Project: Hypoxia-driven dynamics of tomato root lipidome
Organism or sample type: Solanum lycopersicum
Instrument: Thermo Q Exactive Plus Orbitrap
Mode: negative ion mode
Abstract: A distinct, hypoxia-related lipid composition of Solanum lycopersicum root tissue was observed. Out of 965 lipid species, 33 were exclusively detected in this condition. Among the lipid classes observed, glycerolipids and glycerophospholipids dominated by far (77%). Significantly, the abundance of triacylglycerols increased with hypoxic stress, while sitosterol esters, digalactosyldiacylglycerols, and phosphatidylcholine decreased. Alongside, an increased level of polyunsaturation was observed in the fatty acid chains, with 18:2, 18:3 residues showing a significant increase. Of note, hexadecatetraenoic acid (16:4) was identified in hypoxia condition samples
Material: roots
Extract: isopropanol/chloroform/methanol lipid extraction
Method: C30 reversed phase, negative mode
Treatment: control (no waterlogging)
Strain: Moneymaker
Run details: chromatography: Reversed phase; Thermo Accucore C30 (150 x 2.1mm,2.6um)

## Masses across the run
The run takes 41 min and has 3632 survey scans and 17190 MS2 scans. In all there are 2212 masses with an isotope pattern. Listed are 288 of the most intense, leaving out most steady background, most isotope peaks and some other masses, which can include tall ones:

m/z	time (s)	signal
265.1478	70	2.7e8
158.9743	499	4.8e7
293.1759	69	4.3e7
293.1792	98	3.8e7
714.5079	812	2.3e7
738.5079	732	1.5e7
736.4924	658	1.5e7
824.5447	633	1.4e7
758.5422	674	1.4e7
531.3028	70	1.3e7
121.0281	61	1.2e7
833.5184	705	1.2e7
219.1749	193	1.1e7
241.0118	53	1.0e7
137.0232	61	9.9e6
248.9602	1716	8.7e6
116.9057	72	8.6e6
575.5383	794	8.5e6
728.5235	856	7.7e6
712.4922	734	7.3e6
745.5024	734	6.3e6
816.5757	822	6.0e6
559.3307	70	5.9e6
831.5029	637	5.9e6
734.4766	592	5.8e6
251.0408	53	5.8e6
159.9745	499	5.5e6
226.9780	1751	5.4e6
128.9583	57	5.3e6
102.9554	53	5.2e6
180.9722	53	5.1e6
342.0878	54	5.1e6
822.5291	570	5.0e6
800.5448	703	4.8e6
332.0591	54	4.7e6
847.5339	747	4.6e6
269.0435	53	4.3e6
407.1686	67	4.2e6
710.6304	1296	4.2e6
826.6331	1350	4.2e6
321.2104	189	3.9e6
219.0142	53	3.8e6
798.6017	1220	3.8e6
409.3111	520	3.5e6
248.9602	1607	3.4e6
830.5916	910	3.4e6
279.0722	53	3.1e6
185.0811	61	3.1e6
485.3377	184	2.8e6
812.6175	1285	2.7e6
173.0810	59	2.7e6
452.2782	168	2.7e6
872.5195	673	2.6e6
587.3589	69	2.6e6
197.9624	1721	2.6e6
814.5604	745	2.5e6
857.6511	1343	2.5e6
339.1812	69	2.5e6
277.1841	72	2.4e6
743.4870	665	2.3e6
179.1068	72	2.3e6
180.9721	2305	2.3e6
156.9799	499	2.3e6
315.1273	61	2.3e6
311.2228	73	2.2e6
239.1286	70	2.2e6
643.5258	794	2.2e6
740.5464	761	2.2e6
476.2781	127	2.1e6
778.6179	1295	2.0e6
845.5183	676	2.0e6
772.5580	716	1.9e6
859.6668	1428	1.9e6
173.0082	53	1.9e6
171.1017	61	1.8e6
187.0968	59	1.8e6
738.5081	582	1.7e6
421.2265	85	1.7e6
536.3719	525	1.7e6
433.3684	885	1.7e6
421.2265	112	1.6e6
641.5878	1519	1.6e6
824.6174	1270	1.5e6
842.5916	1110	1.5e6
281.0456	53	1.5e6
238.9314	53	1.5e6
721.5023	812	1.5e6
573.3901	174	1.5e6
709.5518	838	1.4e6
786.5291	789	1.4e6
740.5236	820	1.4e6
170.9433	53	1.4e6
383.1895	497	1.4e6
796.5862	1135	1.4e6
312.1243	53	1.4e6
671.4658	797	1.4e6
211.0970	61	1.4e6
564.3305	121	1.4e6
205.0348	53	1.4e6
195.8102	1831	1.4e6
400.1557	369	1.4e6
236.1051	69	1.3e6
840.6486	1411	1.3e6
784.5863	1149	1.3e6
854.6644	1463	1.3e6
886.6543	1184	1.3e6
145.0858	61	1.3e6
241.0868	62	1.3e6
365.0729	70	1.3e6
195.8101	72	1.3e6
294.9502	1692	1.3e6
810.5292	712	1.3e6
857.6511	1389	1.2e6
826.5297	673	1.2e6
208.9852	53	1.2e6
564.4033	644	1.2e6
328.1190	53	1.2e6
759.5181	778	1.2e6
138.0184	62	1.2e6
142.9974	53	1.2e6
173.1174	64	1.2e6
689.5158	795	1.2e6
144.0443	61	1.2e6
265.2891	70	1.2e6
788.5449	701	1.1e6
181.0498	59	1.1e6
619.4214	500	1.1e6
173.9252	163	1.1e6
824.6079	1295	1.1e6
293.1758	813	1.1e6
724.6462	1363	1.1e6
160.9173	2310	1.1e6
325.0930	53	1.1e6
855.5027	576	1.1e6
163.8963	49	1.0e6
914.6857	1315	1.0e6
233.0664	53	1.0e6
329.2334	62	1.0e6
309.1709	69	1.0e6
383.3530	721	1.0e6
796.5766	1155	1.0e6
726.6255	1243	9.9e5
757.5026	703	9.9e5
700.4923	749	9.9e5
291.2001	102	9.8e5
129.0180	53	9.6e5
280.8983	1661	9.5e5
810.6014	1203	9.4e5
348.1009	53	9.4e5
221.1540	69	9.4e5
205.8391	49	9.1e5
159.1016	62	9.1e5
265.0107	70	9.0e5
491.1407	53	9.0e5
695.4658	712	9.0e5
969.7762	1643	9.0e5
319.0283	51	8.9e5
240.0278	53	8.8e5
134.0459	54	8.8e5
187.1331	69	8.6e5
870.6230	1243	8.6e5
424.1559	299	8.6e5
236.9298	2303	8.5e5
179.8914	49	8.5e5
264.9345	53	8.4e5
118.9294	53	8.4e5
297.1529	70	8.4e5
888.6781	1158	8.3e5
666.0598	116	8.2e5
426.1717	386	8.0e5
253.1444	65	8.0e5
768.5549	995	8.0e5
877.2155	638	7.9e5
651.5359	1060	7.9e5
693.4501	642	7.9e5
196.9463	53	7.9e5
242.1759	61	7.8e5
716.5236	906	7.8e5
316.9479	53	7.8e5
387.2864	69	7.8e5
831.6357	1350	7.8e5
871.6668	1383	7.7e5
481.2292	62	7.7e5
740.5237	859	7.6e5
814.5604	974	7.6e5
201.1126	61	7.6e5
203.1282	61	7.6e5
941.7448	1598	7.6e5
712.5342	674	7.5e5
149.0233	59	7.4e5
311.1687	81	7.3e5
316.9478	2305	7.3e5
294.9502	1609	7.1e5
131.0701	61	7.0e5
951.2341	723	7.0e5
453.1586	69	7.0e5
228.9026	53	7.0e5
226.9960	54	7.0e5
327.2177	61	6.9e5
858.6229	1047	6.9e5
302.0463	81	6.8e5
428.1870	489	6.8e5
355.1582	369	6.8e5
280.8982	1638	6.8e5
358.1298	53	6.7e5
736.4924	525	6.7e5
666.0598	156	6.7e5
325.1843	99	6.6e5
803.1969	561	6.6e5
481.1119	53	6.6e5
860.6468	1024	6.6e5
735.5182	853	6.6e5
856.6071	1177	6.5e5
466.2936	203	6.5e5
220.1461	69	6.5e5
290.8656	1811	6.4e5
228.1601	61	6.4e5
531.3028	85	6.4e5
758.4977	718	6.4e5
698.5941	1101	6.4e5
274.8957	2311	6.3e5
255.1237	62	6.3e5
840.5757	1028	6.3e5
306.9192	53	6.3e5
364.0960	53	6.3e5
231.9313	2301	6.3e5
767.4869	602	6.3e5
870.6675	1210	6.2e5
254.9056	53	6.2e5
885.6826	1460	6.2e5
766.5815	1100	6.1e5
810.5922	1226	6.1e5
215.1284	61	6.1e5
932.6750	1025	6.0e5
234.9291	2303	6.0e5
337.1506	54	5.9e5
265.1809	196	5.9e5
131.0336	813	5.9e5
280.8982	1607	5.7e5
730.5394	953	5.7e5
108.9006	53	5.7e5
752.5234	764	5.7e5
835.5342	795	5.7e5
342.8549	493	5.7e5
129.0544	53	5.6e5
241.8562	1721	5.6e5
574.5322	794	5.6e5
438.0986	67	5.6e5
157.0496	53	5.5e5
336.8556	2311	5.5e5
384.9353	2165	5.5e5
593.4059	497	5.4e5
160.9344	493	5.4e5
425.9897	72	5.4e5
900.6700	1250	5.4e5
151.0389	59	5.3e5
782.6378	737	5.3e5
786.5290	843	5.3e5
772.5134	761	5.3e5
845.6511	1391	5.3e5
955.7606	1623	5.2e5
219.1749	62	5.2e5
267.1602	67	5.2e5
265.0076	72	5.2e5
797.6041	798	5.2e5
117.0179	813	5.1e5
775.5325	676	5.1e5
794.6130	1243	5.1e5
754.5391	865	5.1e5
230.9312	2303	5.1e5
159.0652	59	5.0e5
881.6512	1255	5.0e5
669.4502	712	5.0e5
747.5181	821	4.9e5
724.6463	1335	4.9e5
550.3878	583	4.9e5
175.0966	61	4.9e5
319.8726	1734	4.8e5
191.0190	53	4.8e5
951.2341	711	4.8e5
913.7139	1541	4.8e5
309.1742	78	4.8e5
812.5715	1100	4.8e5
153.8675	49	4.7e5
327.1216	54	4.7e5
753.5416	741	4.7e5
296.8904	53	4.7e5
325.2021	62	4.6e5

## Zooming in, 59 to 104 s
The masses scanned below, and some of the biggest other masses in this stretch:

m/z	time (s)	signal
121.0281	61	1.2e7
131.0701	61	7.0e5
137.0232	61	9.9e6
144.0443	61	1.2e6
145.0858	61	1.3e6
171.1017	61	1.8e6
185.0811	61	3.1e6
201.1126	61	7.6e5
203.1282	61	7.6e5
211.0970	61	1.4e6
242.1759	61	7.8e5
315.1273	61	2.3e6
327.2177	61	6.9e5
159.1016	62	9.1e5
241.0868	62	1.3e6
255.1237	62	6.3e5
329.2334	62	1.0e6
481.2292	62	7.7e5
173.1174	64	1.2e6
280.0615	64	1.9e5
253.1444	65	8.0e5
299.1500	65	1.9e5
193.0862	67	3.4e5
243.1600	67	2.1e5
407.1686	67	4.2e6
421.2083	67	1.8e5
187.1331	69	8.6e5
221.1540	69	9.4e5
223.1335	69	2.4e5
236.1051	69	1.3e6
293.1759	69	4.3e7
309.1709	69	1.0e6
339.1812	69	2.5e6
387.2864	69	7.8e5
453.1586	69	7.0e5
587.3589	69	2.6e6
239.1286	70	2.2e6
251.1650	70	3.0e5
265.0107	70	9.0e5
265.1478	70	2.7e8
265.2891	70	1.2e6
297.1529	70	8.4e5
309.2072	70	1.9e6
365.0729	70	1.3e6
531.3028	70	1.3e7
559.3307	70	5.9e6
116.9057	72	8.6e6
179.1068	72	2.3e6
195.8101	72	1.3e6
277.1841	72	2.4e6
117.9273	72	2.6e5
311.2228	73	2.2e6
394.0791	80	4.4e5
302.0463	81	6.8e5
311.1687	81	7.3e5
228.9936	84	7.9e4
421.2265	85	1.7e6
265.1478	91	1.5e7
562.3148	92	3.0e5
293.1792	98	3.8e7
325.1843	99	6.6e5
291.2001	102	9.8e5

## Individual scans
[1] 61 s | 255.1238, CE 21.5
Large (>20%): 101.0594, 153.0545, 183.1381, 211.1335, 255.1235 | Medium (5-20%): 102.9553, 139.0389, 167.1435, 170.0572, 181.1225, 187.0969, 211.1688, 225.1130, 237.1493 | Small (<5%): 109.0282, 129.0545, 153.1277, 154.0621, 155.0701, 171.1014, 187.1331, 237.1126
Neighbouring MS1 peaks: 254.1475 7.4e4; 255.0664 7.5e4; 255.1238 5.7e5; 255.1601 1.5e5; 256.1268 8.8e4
Ion formula C13H19O5-; adduct and structure open.
Assigned peaks: 255.1235 C13H19O5- (precursor) | 237.1126 C13H17O4- (H2O lost) | 225.1130 C12H17O4- (CH2O lost) | 211.1335 C12H19O3- (CO2 lost) | 187.0969 C9H15O4- (C4H4O lost) | 183.1381 C11H19O2- (C2O3 lost) | 181.1225 C11H17O2- (C2H2O3 lost) | 167.1435 C11H19O- (C2O4 lost) | 153.1277 C10H17O- (C3H2O4 lost)

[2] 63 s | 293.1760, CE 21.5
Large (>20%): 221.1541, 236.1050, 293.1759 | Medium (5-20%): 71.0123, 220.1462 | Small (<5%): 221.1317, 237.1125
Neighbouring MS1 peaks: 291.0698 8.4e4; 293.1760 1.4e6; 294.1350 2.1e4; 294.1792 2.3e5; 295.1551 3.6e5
Ion formula C17H25O4-; adduct and structure open.
Assigned peaks: 293.1759 C17H25O4- (precursor) | 236.1050 C13H16O4-• | 221.1541 C14H21O2- (C3H4O2 lost)

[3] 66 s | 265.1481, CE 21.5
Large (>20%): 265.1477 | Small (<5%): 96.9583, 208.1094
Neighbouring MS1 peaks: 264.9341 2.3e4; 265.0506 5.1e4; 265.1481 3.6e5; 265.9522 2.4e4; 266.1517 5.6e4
Ion formula C12H25O4S-; adduct and structure open. A better scan would help confirm this.

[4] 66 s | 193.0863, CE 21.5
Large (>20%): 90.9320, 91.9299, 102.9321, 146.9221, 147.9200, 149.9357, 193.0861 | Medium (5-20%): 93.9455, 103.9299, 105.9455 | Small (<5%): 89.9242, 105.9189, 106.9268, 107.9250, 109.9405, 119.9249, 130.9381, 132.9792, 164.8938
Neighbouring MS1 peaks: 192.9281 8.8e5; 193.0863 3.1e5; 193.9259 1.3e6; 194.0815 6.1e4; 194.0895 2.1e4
Likely inorganic or metal-containing ion. The spectrum may be mixed.

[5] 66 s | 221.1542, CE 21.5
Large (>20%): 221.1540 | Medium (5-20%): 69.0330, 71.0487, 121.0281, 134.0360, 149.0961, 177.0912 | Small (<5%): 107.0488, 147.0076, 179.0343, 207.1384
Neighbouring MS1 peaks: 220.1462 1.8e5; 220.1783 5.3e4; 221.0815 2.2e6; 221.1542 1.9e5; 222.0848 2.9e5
Appears at about the same time as scan 2, whose fragments include this mass, so it may be a piece formed before the scan. From this scan alone: Best ion formula, uncertain: C14H21O2-. A better scan would help confirm this. The spectrum may be mixed.

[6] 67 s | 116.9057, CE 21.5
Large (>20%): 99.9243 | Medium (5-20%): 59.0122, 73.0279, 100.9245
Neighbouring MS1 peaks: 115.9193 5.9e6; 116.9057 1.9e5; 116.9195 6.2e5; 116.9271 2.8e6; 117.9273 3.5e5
Likely inorganic or metal-containing ion. A better scan would help confirm this. The spectrum may be mixed.

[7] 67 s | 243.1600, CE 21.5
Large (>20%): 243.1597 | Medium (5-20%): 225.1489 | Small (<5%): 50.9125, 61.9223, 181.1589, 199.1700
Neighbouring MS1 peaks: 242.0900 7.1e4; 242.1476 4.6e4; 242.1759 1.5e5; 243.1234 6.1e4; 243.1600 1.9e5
Tentatively the lipid FA 13:1;O2 (C13H24O4, [M-H]-).
Assigned peaks: 243.1597 C13H23O4- (precursor) | 225.1489 C13H21O3- (H2O lost) | 199.1700 C12H23O2- (CO2 lost) | 181.1589 C12H21O- (CH2O3 lost)

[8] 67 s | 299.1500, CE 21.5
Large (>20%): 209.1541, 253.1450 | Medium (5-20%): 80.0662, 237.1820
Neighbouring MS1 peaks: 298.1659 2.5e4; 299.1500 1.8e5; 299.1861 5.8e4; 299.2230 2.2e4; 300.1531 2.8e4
Ion formula C15H23O6-; adduct and structure open.
Assigned peaks: 253.1450 C14H21O4- (CH2O2 lost) | 209.1541 C13H21O2- (C2H2O4 lost)

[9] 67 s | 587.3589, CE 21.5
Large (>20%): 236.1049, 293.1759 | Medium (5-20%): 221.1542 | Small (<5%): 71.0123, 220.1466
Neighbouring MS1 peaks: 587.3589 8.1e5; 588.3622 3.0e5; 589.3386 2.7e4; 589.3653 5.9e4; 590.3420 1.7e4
Elutes with scan 2, and together they fit one molecule, C17H26O4, as [M-H]- there and [2M-H]- here. So this ion is probably C34H51O8-.
Assigned peaks: 293.1759 C17H25O4- | 236.1049 C13H16O4-• | 221.1542 C14H21O2-

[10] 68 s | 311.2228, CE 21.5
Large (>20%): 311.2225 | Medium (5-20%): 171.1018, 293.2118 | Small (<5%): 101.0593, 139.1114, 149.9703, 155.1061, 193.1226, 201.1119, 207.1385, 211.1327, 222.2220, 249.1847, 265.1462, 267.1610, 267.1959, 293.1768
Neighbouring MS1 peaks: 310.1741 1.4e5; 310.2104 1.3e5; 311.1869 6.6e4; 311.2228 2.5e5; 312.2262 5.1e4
Ion formula C18H31O4-; adduct and structure open.
Assigned peaks: 311.2225 C18H31O4- (precursor) | 293.2118 C18H29O3- (H2O lost) | 267.1959 C16H27O3- (C2H4O lost) | 207.1385 C13H19O2- (C5H12O2 lost) | 193.1226 C12H17O2- (C6H14O2 lost) | 171.1018 C9H15O3- (C9H16O lost)

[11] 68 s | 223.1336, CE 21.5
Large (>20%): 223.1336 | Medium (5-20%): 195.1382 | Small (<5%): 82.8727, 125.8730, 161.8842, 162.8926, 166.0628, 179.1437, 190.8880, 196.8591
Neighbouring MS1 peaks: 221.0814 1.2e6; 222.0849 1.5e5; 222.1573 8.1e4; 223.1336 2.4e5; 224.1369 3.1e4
Likely formula C13H20O3 ([M-H]-, ion C13H19O3-). A better scan would help confirm this.
Assigned peaks: 223.1336 C13H19O3- (precursor) | 195.1382 C12H19O2- (CO lost) | 179.1437 C12H19O- (CO2 lost) | 166.0628 C9H10O3-•

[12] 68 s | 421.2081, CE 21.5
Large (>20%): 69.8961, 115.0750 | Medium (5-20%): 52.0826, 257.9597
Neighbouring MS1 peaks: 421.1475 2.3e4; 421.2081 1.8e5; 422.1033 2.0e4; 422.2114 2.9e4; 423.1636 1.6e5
Best ion formula, uncertain: C19H33O10-. A better scan would help confirm this. Much of the strong signal is not assigned to this ion.

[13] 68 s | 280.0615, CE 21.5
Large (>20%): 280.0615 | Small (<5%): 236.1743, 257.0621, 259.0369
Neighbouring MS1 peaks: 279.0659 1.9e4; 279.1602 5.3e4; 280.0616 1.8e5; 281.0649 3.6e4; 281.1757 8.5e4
Best ion formula, uncertain: C16H10NO4-. A better scan would help confirm this.

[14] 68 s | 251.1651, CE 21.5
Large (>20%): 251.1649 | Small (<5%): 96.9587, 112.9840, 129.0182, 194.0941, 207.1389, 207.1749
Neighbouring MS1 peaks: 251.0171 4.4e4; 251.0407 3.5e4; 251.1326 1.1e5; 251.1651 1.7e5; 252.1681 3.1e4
Ion formula C15H23O3-; adduct and structure open.
Assigned peaks: 251.1649 C15H23O3- (precursor) | 207.1749 C14H23O- (CO2 lost) | 207.1389 C13H19O2- (C2H4O lost) | 194.0941 C11H14O3-•

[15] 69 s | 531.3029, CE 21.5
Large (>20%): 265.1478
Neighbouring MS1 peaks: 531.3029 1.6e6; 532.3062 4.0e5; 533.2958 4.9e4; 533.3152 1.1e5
Ion formula C24H51O8S2-; adduct and structure open. Likely class: Organic sulfuric acids and derivatives. Another ion of the same compound would help confirm this.
Assigned peaks: 265.1478 C12H25O4S-

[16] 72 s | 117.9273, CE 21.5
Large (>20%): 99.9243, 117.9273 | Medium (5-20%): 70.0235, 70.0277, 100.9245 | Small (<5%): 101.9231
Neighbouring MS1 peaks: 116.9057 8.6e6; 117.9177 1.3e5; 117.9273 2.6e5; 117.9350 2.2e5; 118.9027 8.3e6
Likely inorganic or metal-containing ion. The spectrum may be mixed.

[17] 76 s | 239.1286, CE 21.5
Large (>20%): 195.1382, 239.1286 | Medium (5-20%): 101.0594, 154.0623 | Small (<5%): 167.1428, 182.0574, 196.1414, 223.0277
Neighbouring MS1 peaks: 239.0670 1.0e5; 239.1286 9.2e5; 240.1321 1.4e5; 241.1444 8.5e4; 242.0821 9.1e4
Likely formula C13H20O4 ([M-H]-, ion C13H19O4-).
Candidates for C13H20O4 [M-H]-, with the chance of each: CC(C)CC(=O)C1=C(O)C(CC(C)C)OC1=O (7%) | CC(C)(C)C(=O)C1(O)OC(=O)C=C1C(C)(C)C (in silico) (7%) | not listed (86%)
Assigned peaks: 239.1286 C13H19O4- (precursor) | 195.1382 C12H19O2- (CO2 lost)

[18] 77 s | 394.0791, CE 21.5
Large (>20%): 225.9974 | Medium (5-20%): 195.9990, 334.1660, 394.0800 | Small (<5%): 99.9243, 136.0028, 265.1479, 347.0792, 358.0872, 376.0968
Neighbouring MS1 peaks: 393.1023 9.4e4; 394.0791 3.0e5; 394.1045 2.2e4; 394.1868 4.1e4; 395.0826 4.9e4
Likely formula C18H13N5O6 ([M-H]-, ion C18H12N5O6-).
Candidates for C18H13N5O6 [M-H]-, with the chance of each: 1,1-Diphenyl-2-picrylhydrazine, O=[N+]([O-])c1cc([N+](=O)[O-])c(NN(c2ccccc2)c2ccccc2)c([N+](=O)[O-])c1 (48%) | 1-(2-phenylphenyl)-2-(2,4,6-trinitrophenyl)hydrazine, O=[N+]([O-])c1cc([N+](=O)[O-])c(NNc2ccccc2-c2ccccc2)c([N+](=O)[O-])c1 (13%) | not listed (39%)

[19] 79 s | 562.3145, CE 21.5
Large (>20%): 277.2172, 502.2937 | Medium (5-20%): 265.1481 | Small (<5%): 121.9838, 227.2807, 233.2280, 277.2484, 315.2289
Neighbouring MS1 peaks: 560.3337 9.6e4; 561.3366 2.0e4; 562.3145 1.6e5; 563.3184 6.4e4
lysophosphatidylcholine; LPC 18:3; C26H48NO7P; [M+HCOO]-.
Assigned peaks: 502.2937 C25H45NO7P- (C2H4O2 lost) | 277.2172 C18H29O2-

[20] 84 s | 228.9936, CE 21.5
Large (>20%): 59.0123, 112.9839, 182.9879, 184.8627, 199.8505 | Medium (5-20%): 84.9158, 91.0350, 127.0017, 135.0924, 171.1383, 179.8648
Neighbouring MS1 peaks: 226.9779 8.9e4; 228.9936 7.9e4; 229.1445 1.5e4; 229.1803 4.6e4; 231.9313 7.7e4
Precursor loses CH2O2 to 182.9879. No formula scored well. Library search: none.

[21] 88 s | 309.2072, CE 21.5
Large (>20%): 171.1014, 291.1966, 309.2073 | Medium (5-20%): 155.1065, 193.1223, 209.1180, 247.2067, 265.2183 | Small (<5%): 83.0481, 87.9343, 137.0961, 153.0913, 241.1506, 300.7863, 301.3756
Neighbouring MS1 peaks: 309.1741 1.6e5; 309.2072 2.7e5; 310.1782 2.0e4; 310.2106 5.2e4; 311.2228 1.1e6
Likely formula C18H30O4 ([M-H]-, ion C18H29O4-). Likely class: Fatty Acyls.
Assigned peaks: 309.2073 C18H29O4- (precursor) | 291.1966 C18H27O3- (H2O lost) | 247.2067 C17H27O- (CH2O3 lost) | 209.1180 C12H17O3- (C6H12O lost) | 193.1223 C12H17O2- (C6H12O2 lost) | 153.0913 C9H13O2- (C9H16O2 lost) | 137.0961 C9H13O- (C9H16O3 lost)

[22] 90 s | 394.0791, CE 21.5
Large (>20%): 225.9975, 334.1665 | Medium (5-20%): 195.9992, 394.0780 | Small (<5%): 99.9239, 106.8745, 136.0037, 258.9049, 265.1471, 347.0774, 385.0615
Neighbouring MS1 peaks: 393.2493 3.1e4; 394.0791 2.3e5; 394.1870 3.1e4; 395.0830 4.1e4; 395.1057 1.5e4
Likely formula C18H13N5O6 ([M-H]-, ion C18H12N5O6-).
Candidates for C18H13N5O6 [M-H]-, with the chance of each: 1,1-Diphenyl-2-picrylhydrazine, O=[N+]([O-])c1cc([N+](=O)[O-])c(NN(c2ccccc2)c2ccccc2)c([N+](=O)[O-])c1 (48%) | 1-(2-phenylphenyl)-2-(2,4,6-trinitrophenyl)hydrazine, O=[N+]([O-])c1cc([N+](=O)[O-])c(NNc2ccccc2-c2ccccc2)c([N+](=O)[O-])c1 (13%) | not listed (39%)

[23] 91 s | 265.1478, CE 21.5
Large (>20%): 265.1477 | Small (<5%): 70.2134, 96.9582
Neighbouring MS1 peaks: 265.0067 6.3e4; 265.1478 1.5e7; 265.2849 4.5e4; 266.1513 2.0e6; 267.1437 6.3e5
Ion formula C12H25O4S-; adduct and structure open. A better scan would help confirm this.

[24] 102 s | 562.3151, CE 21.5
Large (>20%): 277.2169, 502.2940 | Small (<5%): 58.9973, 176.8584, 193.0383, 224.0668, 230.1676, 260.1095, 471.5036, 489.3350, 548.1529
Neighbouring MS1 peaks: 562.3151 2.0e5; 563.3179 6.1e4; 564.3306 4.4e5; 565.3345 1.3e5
[M+HCOO]- of LPC 18:3, C26H48NO7P (rule-based lipid annotation). The chain is known only by its carbons and double bonds.
Assigned peaks: 502.2940 C25H45NO7P- (C2H4O2 lost) | 277.2169 C18H29O2-

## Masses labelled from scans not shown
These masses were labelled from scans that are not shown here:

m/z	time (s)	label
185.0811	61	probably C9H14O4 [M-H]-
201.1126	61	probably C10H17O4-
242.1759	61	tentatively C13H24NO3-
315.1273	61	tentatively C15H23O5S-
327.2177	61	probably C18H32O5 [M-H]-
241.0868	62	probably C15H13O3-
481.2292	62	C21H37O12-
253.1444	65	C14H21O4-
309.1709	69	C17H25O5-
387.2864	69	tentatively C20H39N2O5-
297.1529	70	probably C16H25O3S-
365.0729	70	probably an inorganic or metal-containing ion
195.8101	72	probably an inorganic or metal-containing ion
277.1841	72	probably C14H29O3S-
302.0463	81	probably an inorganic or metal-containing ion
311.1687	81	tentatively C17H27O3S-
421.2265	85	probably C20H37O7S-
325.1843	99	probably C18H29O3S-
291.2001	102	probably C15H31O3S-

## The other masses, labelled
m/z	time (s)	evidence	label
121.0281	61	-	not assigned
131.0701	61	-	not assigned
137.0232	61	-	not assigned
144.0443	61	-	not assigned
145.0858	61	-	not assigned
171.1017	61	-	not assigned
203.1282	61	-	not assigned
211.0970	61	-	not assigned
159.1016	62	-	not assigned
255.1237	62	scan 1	C13H19O5-
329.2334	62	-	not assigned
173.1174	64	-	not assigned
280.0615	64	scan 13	tentatively C16H10NO4-
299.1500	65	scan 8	C15H23O6-
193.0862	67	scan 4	probably an inorganic or metal-containing ion
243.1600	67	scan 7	tentatively FA 13:1;O2, C13H24O4 [M-H]-
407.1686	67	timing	probably [M+CF3COO]- of the molecule that gives 293.1759 (C17H26O4)
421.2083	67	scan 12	tentatively C19H33O10- (the spectrum may be mixed)
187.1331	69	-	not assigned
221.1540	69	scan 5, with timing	C14H21O2-, probably an in-source fragment of the molecule that gives 293.1759 (C17H26O4)
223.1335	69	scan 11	probably C13H20O3 [M-H]-
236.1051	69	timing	probably an in-source fragment of the molecule that gives 293.1759 (C17H26O4)
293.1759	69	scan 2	C17H25O4-, which with 339.1812, 407.1686, 587.3589, 221.1540 and 236.1051 fits [M-H]- of C17H26O4
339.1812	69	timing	probably [M+HCOO]- of the molecule that gives 293.1759 (C17H26O4)
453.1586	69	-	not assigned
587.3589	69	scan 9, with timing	probably [2M-H]- of the molecule that gives 293.1759 (C17H26O4)
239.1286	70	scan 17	probably C13H20O4 [M-H]-
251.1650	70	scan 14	C15H23O3-
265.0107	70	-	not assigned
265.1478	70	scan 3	probably C12H25O4S-
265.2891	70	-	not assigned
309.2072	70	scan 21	probably C18H30O4 [M-H]-
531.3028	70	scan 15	probably C24H51O8S2-
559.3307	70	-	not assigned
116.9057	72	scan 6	probably an inorganic or metal-containing ion
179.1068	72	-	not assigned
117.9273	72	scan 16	probably an inorganic or metal-containing ion
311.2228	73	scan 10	C18H31O4-
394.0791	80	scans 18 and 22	probably C18H13N5O6 [M-H]-
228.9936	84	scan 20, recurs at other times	not assigned (perhaps background, or a peak's tail)
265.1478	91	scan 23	probably C12H25O4S-
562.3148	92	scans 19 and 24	LPC 18:3, C26H48NO7P [M+HCOO]-
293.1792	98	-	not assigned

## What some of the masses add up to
- At 69 s, 6 masses probably come from one molecule, C17H26O4: 293.1759 [M-H]-, 339.1812 [M+HCOO]-, 407.1686 [M+CF3COO]-, 587.3589 [2M-H]-, 221.1540 fragment and 236.1051 fragment.